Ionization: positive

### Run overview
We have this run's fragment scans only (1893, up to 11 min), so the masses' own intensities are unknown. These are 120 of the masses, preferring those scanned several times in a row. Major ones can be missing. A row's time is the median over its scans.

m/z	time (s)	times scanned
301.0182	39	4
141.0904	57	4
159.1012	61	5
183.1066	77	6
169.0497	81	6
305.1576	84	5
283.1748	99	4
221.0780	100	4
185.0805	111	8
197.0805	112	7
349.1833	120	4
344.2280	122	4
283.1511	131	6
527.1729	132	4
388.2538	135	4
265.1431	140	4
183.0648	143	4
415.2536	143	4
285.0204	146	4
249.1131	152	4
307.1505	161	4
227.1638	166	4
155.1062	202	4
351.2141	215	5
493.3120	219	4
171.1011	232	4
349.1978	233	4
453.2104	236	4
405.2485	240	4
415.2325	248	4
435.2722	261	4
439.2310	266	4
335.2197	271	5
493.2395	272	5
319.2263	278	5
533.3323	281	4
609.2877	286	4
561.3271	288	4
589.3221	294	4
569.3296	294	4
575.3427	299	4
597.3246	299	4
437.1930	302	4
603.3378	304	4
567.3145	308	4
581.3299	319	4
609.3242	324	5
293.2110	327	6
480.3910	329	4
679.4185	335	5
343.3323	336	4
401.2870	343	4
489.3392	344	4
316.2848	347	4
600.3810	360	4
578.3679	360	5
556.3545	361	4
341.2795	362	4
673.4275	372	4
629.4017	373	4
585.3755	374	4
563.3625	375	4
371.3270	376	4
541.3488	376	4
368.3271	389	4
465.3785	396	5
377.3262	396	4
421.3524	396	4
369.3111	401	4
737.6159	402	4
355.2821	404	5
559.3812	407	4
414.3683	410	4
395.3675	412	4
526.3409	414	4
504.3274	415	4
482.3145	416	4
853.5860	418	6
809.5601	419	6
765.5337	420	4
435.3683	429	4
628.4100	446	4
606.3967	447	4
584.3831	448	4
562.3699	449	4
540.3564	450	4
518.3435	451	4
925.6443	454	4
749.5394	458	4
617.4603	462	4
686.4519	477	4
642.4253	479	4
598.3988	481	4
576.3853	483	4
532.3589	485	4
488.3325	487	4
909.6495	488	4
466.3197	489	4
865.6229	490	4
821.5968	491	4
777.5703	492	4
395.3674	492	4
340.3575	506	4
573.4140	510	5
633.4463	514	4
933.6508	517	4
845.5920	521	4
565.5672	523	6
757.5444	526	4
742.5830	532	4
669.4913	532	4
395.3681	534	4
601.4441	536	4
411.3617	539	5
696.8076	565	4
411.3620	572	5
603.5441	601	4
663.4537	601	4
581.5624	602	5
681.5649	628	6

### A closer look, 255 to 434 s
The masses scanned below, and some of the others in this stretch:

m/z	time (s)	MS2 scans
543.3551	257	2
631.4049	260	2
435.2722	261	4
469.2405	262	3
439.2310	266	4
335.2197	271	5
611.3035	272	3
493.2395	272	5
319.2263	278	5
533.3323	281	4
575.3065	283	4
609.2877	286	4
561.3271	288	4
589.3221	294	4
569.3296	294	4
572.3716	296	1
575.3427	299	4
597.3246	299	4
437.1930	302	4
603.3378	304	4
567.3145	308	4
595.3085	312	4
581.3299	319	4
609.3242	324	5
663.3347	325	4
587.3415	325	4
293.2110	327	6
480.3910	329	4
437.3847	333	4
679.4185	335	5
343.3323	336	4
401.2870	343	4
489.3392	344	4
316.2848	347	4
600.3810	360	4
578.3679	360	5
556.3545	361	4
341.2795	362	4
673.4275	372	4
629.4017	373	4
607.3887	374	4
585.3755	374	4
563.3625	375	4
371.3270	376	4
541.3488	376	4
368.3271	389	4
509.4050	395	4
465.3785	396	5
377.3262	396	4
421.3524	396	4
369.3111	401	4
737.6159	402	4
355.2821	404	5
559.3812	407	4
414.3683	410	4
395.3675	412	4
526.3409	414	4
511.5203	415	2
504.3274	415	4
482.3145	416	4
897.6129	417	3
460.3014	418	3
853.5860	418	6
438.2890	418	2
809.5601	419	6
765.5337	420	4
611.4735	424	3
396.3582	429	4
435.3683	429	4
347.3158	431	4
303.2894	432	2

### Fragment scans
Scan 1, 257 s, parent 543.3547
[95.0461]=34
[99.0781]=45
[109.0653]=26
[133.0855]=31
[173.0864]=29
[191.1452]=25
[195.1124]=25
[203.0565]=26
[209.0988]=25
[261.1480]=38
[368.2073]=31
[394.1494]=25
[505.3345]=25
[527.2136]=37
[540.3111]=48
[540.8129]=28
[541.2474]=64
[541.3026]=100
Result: Small ions: 133.0855 C6H13O3+, 109.0653 C7H9O+. Often a marker: 133.0855 (polyethylene glycol unit); isomers are possible.

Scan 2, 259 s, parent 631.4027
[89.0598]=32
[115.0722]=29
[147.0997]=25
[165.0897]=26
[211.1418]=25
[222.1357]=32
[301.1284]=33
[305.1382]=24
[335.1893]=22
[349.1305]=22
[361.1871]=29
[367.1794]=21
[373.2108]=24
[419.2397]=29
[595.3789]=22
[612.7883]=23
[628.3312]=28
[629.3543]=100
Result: Losses from the precursor: 2 H2O to 595.3789. Small ions: 89.0598 C4H9O2+. Often a marker: 89.0598 (polyethylene glycol unit); isomers are possible.

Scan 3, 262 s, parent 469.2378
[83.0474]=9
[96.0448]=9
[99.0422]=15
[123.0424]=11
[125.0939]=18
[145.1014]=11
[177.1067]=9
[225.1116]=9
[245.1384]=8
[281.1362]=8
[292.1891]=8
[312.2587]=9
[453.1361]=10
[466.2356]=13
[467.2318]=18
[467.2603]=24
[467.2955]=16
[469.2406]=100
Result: Small ions: 145.1014 C11H13+, 96.0448 C5H6NO+.

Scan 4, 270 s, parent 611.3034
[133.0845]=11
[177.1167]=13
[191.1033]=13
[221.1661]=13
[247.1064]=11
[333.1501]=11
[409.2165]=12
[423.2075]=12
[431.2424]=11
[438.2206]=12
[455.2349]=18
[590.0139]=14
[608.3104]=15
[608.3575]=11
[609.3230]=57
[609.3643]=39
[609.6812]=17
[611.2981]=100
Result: No confident match or formula.

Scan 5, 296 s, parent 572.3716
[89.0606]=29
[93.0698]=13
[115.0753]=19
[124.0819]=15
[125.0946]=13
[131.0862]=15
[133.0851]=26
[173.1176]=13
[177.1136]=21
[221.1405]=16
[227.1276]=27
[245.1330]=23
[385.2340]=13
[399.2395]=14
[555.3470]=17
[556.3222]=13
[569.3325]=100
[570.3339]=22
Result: Small ions: 173.1176 C9H17O3+, 115.0753 C6H11O2+, 93.0698 C7H9+.

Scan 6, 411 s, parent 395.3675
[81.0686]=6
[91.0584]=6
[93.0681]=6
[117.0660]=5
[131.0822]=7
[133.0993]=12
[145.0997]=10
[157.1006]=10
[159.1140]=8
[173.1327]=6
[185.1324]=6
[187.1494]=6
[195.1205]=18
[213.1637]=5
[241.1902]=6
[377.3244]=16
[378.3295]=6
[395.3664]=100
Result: Ion formula C29H47+; adduct and structure open. This scan alone may not settle the call.

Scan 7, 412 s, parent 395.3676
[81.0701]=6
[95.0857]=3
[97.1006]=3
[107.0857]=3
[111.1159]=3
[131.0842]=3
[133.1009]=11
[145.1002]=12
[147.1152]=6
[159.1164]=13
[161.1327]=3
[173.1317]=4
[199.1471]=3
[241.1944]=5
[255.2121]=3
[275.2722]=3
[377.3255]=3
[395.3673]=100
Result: Best ion formula, uncertain: C29H47+. Confidence 0.88.
Possible structures (probability): Ikshusterol, CCC(CCC(C)C1CCC2C3C(O)C=C4CC(O)CCC4(C)C3CCC12C)C(C)C as [M+H-2H2O]+: 0.19; Stigmast-4-ene-3,6-diol, CCC(CCC(C)C1CCC2C3CC(O)C4=CC(O)CCC4(C)C3CCC12C)C(C)C as [M+H-2H2O]+: 0.04; CCC(CCC(C)C1CCC2C3C=CC4=CC=CCC4(C)C3CCC12C)C(C)C as [M+H]+: 0.04; something else: 0.73
Peak assignments: 395.3673 C29H47+ (precursor); 275.2722 C20H35+ (loss of C9H12); 241.1944 C18H25+ (loss of C11H22); 199.1471 C15H19+ (loss of C14H28); 173.1317 C13H17+; 161.1327 C12H17+; 159.1164 C12H15+; 145.1002 C11H13+; 133.1009 C10H13+; 111.1159 C8H15+; 107.0857 C8H11+; 97.1006 C7H13+; 95.0857 C7H11+; 81.0701 C6H9+

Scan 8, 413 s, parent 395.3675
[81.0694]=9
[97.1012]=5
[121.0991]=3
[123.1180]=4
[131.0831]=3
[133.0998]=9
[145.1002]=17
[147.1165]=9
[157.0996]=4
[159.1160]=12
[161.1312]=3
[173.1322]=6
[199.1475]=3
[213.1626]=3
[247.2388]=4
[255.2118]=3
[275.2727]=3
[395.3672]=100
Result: Best ion formula, uncertain: C29H47+. Confidence 0.88.
Possible structures (probability): Ikshusterol, CCC(CCC(C)C1CCC2C3C(O)C=C4CC(O)CCC4(C)C3CCC12C)C(C)C as [M+H-2H2O]+: 0.19; Stigmast-4-ene-3,6-diol, CCC(CCC(C)C1CCC2C3CC(O)C4=CC(O)CCC4(C)C3CCC12C)C(C)C as [M+H-2H2O]+: 0.04; CCC(CCC(C)C1CCC2C3C=CC4=CC=CCC4(C)C3CCC12C)C(C)C as [M+H]+: 0.04; something else: 0.73
Peak assignments: 395.3672 C29H47+ (precursor); 275.2727 C20H35+ (loss of C9H12); 213.1626 C16H21+ (loss of C13H26); 199.1475 C15H19+ (loss of C14H28); 173.1322 C13H17+; 159.1160 C12H15+; 147.1165 C11H15+; 145.1002 C11H13+; 97.1012 C7H13+; 81.0694 C6H9+

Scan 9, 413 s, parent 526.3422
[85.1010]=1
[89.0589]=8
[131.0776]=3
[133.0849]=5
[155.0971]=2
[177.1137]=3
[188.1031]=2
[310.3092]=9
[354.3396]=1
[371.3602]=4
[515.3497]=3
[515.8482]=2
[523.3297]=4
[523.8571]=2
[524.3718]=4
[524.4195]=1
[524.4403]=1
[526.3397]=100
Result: Small ions: 89.0589 C4H9O2+, 85.1010 C6H13+. Often a marker: 89.0589 (polyethylene glycol unit); isomers are possible.

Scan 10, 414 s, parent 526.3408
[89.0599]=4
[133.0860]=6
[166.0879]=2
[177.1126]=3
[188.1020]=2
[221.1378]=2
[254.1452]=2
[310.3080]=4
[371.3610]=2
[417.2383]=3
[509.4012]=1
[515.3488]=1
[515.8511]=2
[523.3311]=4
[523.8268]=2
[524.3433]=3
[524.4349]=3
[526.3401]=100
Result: Small ions: 133.0860 C6H13O3+, 89.0599 C4H9O2+. Often a marker: 133.0860 (polyethylene glycol unit), 89.0599 (polyethylene glycol unit); isomers are possible.

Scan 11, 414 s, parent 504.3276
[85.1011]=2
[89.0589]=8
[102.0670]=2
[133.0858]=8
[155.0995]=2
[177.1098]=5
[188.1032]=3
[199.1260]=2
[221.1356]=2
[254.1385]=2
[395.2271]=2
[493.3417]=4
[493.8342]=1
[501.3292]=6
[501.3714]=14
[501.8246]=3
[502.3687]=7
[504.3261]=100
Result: Small ions: 133.0858 C6H13O3+, 89.0589 C4H9O2+, 85.1011 C6H13+. Often a marker: 133.0858 (polyethylene glycol unit), 89.0589 (polyethylene glycol unit); isomers are possible.

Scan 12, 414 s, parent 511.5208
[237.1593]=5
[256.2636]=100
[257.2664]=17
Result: Possibly a dimer of the ion at 256.2636. Formula candidates: C32H67N2O2+, score 0.35.

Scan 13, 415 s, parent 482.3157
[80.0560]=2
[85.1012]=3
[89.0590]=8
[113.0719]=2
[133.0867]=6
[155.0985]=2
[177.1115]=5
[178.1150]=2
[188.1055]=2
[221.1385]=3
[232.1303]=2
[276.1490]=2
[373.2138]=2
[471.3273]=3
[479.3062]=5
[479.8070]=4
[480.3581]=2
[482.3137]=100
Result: Small ions: 89.0590 C4H9O2+, 85.1012 C6H13+. Often a marker: 89.0590 (polyethylene glycol unit); isomers are possible.

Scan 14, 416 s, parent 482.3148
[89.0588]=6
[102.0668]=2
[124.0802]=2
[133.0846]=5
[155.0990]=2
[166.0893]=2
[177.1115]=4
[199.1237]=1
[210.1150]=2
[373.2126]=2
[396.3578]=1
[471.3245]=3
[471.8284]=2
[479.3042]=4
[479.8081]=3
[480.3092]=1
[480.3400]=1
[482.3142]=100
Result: Unknown.

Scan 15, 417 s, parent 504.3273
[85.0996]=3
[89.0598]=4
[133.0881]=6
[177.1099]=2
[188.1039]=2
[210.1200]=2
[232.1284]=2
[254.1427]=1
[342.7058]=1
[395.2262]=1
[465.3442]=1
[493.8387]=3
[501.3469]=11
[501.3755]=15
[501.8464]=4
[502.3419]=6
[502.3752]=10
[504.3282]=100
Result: Small ions: 89.0598 C4H9O2+. Often a marker: 89.0598 (polyethylene glycol unit); isomers are possible.

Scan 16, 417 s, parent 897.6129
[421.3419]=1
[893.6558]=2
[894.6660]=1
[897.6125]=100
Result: Best ion formula, uncertain: C44H90NaO16+. Another ion of the same compound would help confirm this.

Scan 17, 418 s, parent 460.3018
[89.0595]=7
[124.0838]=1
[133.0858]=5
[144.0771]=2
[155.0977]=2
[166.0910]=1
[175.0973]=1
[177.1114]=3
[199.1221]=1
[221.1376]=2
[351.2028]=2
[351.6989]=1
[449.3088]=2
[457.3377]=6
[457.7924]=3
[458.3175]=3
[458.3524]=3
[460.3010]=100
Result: Small ions: 133.0858 C6H13O3+, 89.0595 C4H9O2+. Often a marker: 133.0858 (polyethylene glycol unit), 89.0595 (polyethylene glycol unit); isomers are possible.

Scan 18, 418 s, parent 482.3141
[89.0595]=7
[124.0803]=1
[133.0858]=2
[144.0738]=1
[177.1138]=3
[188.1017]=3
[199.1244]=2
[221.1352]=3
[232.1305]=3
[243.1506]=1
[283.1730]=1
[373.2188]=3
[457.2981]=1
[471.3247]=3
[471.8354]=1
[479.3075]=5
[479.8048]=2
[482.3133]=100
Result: Small ions: 133.0858 C6H13O3+, 89.0595 C4H9O2+. Often a marker: 133.0858 (polyethylene glycol unit), 89.0595 (polyethylene glycol unit); isomers are possible.

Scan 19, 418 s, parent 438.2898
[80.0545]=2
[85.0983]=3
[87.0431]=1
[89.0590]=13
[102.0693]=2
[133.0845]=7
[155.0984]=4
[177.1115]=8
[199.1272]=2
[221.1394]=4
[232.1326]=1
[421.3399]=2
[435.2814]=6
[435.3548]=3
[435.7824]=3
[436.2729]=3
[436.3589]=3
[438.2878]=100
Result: Small ions: 89.0590 C4H9O2+. Often a marker: 89.0590 (polyethylene glycol unit); isomers are possible.

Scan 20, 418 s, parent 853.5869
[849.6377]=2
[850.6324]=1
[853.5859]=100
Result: Best ion formula, uncertain: C42H86NaO15+. Another ion of the same compound would help confirm this.

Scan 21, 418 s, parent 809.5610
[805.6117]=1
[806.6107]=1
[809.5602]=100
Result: Best ion formula, uncertain: C40H82NaO14+. Another ion of the same compound would help confirm this.

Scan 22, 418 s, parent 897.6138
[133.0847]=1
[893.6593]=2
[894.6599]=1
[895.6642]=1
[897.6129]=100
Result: Best ion formula, uncertain: C44H90NaO16+. Another ion of the same compound would help confirm this.

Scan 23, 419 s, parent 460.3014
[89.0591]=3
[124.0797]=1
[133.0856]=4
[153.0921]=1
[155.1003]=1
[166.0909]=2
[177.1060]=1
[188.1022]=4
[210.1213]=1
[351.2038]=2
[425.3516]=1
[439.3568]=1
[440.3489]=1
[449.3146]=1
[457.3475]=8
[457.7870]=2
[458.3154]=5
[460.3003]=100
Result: Small ions: 133.0856 C6H13O3+, 89.0591 C4H9O2+. Often a marker: 133.0856 (polyethylene glycol unit), 89.0591 (polyethylene glycol unit); isomers are possible.

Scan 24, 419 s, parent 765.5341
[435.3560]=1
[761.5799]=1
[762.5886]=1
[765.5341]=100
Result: Best ion formula, uncertain: C38H78NaO13+. Another ion of the same compound would help confirm this.

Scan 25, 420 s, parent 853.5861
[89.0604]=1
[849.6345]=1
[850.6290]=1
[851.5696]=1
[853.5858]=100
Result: Best ion formula, uncertain: C42H86NaO15+. Another ion of the same compound would help confirm this.

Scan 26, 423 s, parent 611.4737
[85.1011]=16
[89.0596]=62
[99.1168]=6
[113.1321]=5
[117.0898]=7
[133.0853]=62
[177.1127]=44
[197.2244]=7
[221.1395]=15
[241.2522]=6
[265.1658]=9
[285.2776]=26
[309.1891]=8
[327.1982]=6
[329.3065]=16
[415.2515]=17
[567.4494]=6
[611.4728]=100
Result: Likely CCCCCCCCCCCCCCOCCOCCOCCOCCOCCOCCOCCOCCOCCO or a close isomer (C32H66O10, [M+H]+). Confidence 0.72. Class: Organooxygen compounds.
Peak assignments: 611.4728 C32H67O10+ (precursor); 415.2515 C18H39O10+ (loss of C14H28); 309.1891 C14H29O7+; 285.2776 C18H37O2+; 241.2522 C16H33O+; 177.1127 C8H17O4+; 133.0853 C6H13O3+; 113.1321 C8H17+; 99.1168 C7H15+; 89.0596 C4H9O2+; 85.1011 C6H13+

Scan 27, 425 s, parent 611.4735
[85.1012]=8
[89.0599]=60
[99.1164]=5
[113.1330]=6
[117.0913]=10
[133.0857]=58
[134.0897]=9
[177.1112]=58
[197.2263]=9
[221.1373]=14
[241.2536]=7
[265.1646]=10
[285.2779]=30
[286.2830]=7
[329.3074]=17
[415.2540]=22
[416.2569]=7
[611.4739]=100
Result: Likely CCCCCCCCCCCCCCOCCOCCOCCOCCOCCOCCOCCOCCOCCO or a close isomer (C32H66O10, [M+H]+). Confidence 0.72.
Peak assignments: 611.4739 C32H67O10+ (precursor); 415.2540 C18H39O10+ (loss of C14H28); 285.2779 C18H37O2+; 265.1646 C12H25O6+; 221.1373 C10H21O5+; 197.2263 C14H29+; 177.1112 C8H17O4+; 133.0857 C6H13O3+; 117.0913 C6H13O2+; 113.1330 C8H17+; 99.1164 C7H15+; 89.0599 C4H9O2+; 85.1012 C6H13+

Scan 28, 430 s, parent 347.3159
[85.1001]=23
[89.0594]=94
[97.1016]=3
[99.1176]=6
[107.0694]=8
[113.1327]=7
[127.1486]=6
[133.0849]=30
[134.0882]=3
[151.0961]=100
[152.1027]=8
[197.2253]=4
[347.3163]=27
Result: Likely 2-[2-(2-tetradecoxyethoxy)ethoxy]ethanol, CCCCCCCCCCCCCCOCCOCCOCCO or a close isomer (C20H42O4, [M+H]+). Confidence 0.72. Class: Organooxygen compounds.
Peak assignments: 347.3163 C20H43O4+ (precursor); 197.2253 C14H29+ (loss of C6H14O4); 151.0961 C6H15O4+ (loss of C14H28); 127.1486 C9H19+; 113.1327 C8H17+; 107.0694 C4H11O3+; 99.1176 C7H15+; 85.1001 C6H13+

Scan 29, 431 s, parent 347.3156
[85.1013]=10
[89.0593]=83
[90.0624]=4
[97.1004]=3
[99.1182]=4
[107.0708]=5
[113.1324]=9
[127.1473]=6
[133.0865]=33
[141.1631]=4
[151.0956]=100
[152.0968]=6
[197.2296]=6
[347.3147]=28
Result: Likely 2-[2-(2-tetradecoxyethoxy)ethoxy]ethanol, CCCCCCCCCCCCCCOCCOCCOCCO or a close isomer (C20H42O4, [M+H]+). Confidence 0.73. Class: Organooxygen compounds.
Peak assignments: 347.3147 C20H43O4+ (precursor); 151.0956 C6H15O4+ (loss of C14H28); 141.1631 C10H21+; 127.1473 C9H19+; 113.1324 C8H17+; 107.0708 C4H11O3+; 85.1013 C6H13+

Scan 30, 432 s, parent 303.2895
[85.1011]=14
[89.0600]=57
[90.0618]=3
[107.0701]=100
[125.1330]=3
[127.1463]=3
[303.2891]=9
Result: Tentatively 2-(2-tetradecoxyethoxy)ethanol, CCCCCCCCCCCCCCOCCOCCO or a related isomer (C18H38O3, [M+H]+). Confidence 0.52.
Peak assignments: 303.2891 C18H39O3+ (precursor); 107.0701 C4H11O3+ (loss of C14H28); 85.1011 C6H13+

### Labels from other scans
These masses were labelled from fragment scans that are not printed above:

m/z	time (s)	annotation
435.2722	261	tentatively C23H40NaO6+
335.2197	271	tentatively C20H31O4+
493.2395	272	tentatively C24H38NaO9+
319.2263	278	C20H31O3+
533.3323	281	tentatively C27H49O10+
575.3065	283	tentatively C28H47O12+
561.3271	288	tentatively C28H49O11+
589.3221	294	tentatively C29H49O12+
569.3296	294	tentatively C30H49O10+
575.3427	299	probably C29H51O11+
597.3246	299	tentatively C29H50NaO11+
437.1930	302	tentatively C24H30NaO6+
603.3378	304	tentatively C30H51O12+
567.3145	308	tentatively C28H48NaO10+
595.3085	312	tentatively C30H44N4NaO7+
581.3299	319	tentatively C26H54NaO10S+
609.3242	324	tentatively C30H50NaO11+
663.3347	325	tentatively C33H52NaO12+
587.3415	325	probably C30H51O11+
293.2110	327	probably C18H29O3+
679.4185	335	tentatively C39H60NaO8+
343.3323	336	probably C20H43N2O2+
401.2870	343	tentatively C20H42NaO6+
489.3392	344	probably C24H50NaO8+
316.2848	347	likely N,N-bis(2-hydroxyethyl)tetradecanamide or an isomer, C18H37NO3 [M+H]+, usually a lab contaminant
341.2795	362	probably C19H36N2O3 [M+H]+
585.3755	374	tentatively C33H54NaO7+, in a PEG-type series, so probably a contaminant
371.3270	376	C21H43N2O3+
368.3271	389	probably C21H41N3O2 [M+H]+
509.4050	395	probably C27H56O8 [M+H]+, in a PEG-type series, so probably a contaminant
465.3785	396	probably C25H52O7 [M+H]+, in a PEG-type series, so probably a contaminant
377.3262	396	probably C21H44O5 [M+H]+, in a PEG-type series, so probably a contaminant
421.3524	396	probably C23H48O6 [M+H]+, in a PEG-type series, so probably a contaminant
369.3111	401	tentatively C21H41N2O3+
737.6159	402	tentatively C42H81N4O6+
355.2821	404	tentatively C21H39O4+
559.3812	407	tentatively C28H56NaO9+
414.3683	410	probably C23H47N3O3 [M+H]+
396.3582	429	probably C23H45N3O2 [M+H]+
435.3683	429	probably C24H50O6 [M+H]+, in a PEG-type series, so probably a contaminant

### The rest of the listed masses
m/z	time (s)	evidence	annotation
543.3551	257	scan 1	unlabelled
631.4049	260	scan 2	unlabelled
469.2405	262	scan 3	unlabelled
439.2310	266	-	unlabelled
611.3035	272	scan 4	unlabelled
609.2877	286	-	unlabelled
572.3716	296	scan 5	unlabelled
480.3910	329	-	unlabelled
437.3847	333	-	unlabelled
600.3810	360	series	likely a PEG-type polymer or detergent, one of a series 44.026 Da apart in neutral mass
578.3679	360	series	likely a PEG-type polymer or detergent, one of a series 44.026 Da apart in neutral mass
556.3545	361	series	likely a PEG-type polymer or detergent, one of a series 44.026 Da apart in neutral mass
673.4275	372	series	likely a PEG-type polymer or detergent, one of a series 44.026 Da apart in neutral mass
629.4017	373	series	likely a PEG-type polymer or detergent, one of a series 44.026 Da apart in neutral mass
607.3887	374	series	likely a PEG-type polymer or detergent, one of a series 44.026 Da apart in neutral mass
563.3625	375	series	likely a PEG-type polymer or detergent, one of a series 44.026 Da apart in neutral mass
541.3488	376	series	likely a PEG-type polymer or detergent, one of a series 44.026 Da apart in neutral mass
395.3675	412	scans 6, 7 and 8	probably C29H47+
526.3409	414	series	likely a PEG-type polymer or detergent, one of a series 44.026 Da apart in neutral mass
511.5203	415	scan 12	unlabelled
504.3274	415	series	likely a PEG-type polymer or detergent, one of a series 44.026 Da apart in neutral mass
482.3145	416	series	likely a PEG-type polymer or detergent, one of a series 44.026 Da apart in neutral mass
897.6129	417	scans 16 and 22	tentatively C44H90NaO16+
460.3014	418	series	likely a PEG-type polymer or detergent, one of a series 44.026 Da apart in neutral mass
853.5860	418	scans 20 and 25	tentatively C42H86NaO15+
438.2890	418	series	likely a PEG-type polymer or detergent, one of a series 44.026 Da apart in neutral mass
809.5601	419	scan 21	tentatively C40H82NaO14+
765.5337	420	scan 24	tentatively C38H78NaO13+
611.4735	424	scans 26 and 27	likely CCCCCCCCCCCCCCOCCOCCOCCOCCOCCOCCOCCOCCOCCO or an isomer, C32H66O10 [M+H]+, usually a lab contaminant
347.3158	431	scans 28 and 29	likely 2-[2-(2-tetradecoxyethoxy)ethoxy]ethanol or an isomer, C20H42O4 [M+H]+, usually a lab contaminant
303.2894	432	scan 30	tentatively 2-(2-tetradecoxyethoxy)ethanol or an isomer, C18H38O3 [M+H]+, usually a lab contaminant